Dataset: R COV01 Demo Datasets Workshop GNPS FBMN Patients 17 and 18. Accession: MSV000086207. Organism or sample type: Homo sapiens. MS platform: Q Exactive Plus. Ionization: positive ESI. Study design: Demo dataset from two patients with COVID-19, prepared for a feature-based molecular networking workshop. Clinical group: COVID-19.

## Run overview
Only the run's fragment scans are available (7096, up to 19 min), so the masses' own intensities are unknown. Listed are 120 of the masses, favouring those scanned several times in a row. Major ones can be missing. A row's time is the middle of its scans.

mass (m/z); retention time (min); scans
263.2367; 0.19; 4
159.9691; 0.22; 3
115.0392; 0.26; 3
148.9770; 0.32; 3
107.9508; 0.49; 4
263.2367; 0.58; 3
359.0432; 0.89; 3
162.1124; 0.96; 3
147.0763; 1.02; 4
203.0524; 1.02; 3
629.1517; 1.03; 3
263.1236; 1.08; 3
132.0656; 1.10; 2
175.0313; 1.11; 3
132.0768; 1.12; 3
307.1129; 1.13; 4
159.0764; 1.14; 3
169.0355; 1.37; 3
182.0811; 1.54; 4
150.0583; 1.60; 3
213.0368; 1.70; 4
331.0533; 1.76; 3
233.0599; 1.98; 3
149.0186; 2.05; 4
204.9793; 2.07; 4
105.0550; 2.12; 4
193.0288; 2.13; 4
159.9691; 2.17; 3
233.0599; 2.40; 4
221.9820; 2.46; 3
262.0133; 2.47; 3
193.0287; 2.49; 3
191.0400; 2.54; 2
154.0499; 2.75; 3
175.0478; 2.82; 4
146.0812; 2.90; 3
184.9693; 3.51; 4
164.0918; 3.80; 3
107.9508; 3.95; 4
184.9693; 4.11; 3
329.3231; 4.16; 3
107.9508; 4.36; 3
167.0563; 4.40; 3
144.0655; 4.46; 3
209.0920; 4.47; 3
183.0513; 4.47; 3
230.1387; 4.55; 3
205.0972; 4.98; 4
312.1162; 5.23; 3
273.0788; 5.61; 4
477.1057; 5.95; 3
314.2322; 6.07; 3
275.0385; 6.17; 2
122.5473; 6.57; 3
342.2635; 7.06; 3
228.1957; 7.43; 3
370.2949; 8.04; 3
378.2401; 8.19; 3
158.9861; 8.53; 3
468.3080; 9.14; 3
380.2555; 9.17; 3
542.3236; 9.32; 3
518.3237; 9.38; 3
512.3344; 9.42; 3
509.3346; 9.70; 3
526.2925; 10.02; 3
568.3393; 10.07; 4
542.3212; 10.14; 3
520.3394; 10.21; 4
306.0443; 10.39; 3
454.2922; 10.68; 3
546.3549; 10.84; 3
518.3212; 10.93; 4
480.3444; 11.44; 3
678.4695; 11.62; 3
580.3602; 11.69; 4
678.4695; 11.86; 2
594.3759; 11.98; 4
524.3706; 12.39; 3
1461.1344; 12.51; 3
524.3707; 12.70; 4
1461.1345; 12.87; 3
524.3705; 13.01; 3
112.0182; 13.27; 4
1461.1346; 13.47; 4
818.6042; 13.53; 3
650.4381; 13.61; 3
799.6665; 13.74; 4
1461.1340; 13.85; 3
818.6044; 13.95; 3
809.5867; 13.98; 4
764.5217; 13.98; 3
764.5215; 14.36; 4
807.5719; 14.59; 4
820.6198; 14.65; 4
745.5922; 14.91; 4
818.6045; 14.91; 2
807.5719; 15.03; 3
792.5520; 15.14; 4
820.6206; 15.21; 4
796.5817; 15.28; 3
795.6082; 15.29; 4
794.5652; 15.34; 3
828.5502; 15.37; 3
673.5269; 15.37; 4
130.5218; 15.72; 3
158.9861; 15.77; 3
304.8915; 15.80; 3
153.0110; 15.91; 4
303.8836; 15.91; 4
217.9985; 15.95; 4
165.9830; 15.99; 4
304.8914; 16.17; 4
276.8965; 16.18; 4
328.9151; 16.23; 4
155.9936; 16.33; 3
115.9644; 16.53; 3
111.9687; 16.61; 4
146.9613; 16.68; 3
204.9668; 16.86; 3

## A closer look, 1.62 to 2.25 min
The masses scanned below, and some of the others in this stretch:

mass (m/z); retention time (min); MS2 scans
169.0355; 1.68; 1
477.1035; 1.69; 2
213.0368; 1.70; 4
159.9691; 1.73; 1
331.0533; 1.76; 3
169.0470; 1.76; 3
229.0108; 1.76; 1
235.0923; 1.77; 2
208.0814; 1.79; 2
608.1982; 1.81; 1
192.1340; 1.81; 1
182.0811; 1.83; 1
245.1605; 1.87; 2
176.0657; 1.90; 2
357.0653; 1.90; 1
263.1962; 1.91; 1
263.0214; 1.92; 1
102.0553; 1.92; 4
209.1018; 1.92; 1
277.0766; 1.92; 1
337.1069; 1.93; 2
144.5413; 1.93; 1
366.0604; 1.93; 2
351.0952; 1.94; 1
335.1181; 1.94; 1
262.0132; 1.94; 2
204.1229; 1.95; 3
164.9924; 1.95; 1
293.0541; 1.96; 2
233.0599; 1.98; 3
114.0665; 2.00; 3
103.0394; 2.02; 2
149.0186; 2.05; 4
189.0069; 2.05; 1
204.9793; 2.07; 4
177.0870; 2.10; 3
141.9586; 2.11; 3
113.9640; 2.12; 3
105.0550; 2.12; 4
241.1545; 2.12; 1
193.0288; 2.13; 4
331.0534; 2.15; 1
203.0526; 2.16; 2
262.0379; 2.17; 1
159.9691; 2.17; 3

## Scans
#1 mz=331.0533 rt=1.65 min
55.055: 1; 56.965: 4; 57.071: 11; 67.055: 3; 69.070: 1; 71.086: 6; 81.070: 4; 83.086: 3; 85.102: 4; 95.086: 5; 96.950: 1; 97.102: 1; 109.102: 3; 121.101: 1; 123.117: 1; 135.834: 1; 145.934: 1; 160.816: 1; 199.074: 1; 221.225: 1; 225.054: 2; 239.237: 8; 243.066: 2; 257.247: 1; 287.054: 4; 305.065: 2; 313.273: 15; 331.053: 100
Ion formula C10H16KN2O8+; adduct and structure open. (p = 0.96). Likely class: Carboxylic acids and derivatives. This ion alone may not settle the call.
Fragment ions: 55.055 C4H7+ | 57.071 C4H9+ | 67.055 C5H7+ | 69.070 C5H9+ | 71.086 C5H11+ | 81.070 C6H9+ | 83.086 C6H11+ | 85.102 C6H13+ | 95.086 C7H11+ | 97.102 C7H13+ | 109.102 C8H13+ | 121.101 C9H13+ | 199.074 C8H16KO3+ | 331.053 C10H16KN2O8+ (precursor)

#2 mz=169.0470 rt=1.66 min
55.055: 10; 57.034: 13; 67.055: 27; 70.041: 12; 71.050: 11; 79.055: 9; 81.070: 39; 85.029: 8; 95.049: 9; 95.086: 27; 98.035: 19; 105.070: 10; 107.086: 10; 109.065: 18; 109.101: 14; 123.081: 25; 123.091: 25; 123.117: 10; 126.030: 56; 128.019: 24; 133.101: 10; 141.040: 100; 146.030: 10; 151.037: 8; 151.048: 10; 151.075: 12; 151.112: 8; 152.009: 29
Ion formula C6H10NaO4+; adduct and structure open. May be an in-source fragment.

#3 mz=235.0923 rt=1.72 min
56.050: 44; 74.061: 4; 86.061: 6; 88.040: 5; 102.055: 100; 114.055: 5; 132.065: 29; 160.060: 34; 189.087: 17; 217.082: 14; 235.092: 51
Tentatively Ethylenediaminetriacetic acid, O=C(O)CNCCN(CC(=O)O)CC(=O)O (C8H14N2O6, [M+H]+). (p = 0.62). Likely class: Carboxylic acids and derivatives.
Fragment ions: 56.050 C3H6N+ | 74.061 C3H8NO+ | 86.061 C4H8NO+ | 88.040 C3H6NO2+ | 102.055 C4H8NO2+ | 114.055 C5H8NO2+ | 132.065 C5H10NO3+ | 160.060 C6H10NO4+ loss of C2H5NO2 | 189.087 C7H13N2O4+ loss of CH2O2 | 217.082 C8H13N2O5+ loss of H2O | 235.092 C8H15N2O6+ (precursor)
Structure candidates for C8H14N2O6 [M+H]+, most likely first: Ethylenediaminetriacetic acid, O=C(O)CNCCN(CC(=O)O)CC(=O)O (0.62) | something else (0.38)

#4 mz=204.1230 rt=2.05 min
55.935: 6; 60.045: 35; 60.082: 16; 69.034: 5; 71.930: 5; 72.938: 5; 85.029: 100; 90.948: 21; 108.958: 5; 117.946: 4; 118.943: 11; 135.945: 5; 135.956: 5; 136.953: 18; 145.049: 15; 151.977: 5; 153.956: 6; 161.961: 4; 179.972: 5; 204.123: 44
Best ion formula, uncertain: C9H18NO4+. The call may need more than this one scan. (p = 0.70).
Fragment ions: 60.045 C2H6NO+ | 60.082 C3H10N+ | 69.034 C4H5O+ | 85.029 C4H5O2+ | 145.049 C6H9O4+ loss of C3H9N | 204.123 C9H18NO4+ (precursor)

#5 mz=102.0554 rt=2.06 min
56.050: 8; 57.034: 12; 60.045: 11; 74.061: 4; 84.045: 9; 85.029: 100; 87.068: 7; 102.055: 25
C4H8NO2+; most likely C4H7NO2 as [M+H]+. No structure assigned. (p = 0.75).
Fragment ions: 56.050 C3H6N+ loss of CH2O2 | 57.034 C3H5O+ loss of CH3NO | 60.045 C2H6NO+ loss of C2H2O | 74.061 C3H8NO+ loss of CO | 84.045 C4H6NO+ loss of H2O | 85.029 C4H5O2+ loss of NH3 | 102.055 C4H8NO2+ (precursor)
Structure candidates for C4H7NO2 [M+H]+, most likely first: Acetoacetamide, CC(=O)CC(N)=O (0.27) | something else (0.73)

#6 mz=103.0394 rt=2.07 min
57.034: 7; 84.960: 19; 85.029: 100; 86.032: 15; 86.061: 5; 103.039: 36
Best ion formula, uncertain: C4H7O3+. (p = 0.58).
Fragment ions: 57.034 C3H5O+ loss of CH2O2 | 85.029 C4H5O2+ loss of H2O | 103.039 C4H7O3+ (precursor)

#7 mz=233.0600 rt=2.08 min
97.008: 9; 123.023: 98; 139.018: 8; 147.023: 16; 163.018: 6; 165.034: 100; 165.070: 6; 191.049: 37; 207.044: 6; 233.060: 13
Mass differences fit C2H2O to 191.049. Tentative formulas, best first: C16H9O2+ 0.27. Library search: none.

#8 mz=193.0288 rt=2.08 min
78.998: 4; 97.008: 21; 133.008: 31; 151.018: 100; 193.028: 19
Mass differences fit C2H2O to 151.018, C2H4O2 to 133.008. Formula: undetermined. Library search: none.

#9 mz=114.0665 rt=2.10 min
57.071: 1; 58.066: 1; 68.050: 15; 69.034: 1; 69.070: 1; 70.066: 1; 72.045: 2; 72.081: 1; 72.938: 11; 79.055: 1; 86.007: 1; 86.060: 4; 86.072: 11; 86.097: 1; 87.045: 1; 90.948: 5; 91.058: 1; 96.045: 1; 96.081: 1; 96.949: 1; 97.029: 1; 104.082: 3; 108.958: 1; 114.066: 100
Best ion formula, uncertain: C4H8N3O+.

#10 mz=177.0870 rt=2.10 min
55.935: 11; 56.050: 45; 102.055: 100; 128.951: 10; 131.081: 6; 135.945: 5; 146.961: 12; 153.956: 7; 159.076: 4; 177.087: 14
[M+H]+ of C6H12N2O4, probably Ethylenediaminediacetic acid, O=C(O)CNCCNCC(=O)O. (p = 0.70). Likely class: Carboxylic acids and derivatives.
Fragment ions: 56.050 C3H6N+ | 102.055 C4H8NO2+ (*CCNCC(=O)O) | 131.081 C5H11N2O2+ loss of CH2O2 | 159.076 C6H11N2O3+ loss of H2O | 177.087 C6H13N2O4+ (precursor)
Structure candidates for C6H12N2O4 [M+H]+, most likely first: Ethylenediaminediacetic acid, O=C(O)CNCCNCC(=O)O (0.70) | 2-amino-4-(2-aminoacetyl)oxybutanoic acid, NCC(=O)OCCC(N)C(=O)O (0.05) | something else (0.25)

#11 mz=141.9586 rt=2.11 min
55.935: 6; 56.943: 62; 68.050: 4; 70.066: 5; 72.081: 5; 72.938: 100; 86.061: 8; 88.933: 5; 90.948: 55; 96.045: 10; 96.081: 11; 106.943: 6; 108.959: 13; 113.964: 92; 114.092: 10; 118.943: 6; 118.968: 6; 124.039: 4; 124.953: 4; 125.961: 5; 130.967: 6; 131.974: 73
Likely inorganic or metal-containing ion. (p = 0.80)

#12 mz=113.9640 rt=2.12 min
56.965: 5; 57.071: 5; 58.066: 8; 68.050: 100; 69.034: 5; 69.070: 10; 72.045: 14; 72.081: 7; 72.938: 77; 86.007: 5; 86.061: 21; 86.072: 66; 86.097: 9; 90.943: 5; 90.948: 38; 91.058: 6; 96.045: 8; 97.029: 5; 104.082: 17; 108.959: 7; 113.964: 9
Reads as iron adduct ion (FeC2H4NO+). (p = 0.97)

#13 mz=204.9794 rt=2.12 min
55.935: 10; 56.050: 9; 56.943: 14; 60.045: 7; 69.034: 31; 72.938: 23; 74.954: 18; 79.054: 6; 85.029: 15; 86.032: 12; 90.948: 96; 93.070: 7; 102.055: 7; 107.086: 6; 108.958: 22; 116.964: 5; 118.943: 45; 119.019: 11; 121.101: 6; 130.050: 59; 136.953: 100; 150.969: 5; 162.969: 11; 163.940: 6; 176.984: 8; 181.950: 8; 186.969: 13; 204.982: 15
Likely inorganic or metal-containing ion. (p = 0.80)

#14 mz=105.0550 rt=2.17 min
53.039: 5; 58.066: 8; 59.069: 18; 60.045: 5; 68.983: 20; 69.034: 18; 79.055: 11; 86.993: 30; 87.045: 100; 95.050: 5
C4H9O3+; most likely C4H8O3 as [M+H]+. No structure assigned. (p = 0.75).
Fragment ions: 69.034 C4H5O+ loss of 2 H2O | 87.045 C4H7O2+ loss of H2O
Structure candidates for C4H8O3 [M+H]+, most likely first: 4-Hydroxybutyric acid, O=C(O)CCCO (0.12) | something else (0.88)

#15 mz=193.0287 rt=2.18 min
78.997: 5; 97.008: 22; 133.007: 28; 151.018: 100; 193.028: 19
Mass differences fit C2H2O to 151.018, C2H4O2 to 133.007. Formula: undetermined. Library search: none.

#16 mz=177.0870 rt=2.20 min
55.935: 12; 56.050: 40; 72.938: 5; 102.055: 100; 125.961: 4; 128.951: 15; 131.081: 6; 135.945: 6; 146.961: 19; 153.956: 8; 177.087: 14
[M+H]+ of C6H12N2O4, probably Ethylenediaminediacetic acid, O=C(O)CNCCNCC(=O)O. (p = 0.71). Likely class: Carboxylic acids and derivatives.
Fragment ions: 56.050 C3H6N+ | 102.055 C4H8NO2+ (*CCNCC(=O)O) | 131.081 C5H11N2O2+ loss of CH2O2 | 177.087 C6H13N2O4+ (precursor)
Structure candidates for C6H12N2O4 [M+H]+, most likely first: Ethylenediaminediacetic acid, O=C(O)CNCCNCC(=O)O (0.71) | 2-amino-4-(2-aminoacetyl)oxybutanoic acid, NCC(=O)OCCC(N)C(=O)O (0.05) | something else (0.24)

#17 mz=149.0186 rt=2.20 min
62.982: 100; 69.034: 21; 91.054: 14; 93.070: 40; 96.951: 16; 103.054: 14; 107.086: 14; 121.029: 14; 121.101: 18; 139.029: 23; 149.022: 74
Comes out with scan 14, and the two masses fit one molecule, C4H8O3, as [M+H]+ there and [M+2Na-H]+ here. Going by this scan only: Formula: undetermined. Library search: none.

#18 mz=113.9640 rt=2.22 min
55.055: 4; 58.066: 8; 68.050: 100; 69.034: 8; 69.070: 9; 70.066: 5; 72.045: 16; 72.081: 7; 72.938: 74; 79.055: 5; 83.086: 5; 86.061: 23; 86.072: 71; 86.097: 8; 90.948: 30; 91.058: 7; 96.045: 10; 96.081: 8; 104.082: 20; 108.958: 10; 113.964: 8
Reads as iron adduct ion (FeC2H4NO+). (p = 0.97)

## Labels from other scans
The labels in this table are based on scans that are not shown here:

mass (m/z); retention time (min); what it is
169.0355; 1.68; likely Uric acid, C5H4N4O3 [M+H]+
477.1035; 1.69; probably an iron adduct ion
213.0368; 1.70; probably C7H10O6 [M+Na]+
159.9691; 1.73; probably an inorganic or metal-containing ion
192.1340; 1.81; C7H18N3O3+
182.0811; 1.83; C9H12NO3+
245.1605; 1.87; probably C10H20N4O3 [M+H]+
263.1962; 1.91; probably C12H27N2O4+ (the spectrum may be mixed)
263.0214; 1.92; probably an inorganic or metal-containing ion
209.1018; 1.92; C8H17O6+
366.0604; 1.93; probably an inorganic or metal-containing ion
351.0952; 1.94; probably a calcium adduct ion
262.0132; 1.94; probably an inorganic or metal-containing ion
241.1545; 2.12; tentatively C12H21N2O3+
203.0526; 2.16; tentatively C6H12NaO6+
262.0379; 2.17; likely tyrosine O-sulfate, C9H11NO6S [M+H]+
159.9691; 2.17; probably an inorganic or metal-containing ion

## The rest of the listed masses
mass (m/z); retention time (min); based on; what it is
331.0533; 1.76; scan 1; probably C10H16KN2O8+
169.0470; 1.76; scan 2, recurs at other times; probably C6H10NaO4+ (perhaps background, or a peak's tail)
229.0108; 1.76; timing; probably [M+K]+ of the molecule that gives 213.0368 (C7H10O6)
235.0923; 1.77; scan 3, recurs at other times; tentatively Ethylenediaminetriacetic acid, C8H14N2O6 [M+H]+ (perhaps background, or a peak's tail)
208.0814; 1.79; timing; probably [M+NH4]+ of the molecule that gives 213.0368 (C7H10O6)
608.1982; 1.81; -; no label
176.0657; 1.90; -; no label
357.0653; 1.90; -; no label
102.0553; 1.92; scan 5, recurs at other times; probably C4H7NO2 [M+H]+ (perhaps background, or a peak's tail)
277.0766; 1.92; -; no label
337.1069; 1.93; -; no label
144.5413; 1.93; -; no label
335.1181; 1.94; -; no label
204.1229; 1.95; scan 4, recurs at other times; tentatively C9H18NO4+ (perhaps background, or a peak's tail)
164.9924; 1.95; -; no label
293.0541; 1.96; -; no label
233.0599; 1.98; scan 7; no label
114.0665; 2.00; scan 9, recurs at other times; tentatively C4H8N3O+ (perhaps background, or a peak's tail)
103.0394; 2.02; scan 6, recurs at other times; tentatively C4H7O3+ (perhaps background, or a peak's tail)
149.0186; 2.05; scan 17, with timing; probably [M+2Na-H]+ of the molecule that gives 105.0550 (C4H8O3)
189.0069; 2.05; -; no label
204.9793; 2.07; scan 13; probably an inorganic or metal-containing ion
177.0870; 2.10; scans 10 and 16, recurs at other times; likely Ethylenediaminediacetic acid, C6H12N2O4 [M+H]+ (perhaps background, or a peak's tail)
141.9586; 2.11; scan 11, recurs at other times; probably an inorganic or metal-containing ion (perhaps background, or a peak's tail)
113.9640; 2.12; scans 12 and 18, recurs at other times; probably an iron adduct ion (perhaps background, or a peak's tail)
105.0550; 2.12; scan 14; probably C4H8O3 [M+H]+
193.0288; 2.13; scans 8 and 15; no label
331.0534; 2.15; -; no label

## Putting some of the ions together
- At 1.70 min, 3 masses probably come from one molecule, C7H10O6: 213.0368 [M+Na]+, 208.0814 [M+NH4]+ and 229.0108 [M+K]+.
- At 2.12 min, 2 masses probably come from one molecule, C4H8O3: 105.0550 [M+H]+ and 149.0186 [M+2Na-H]+.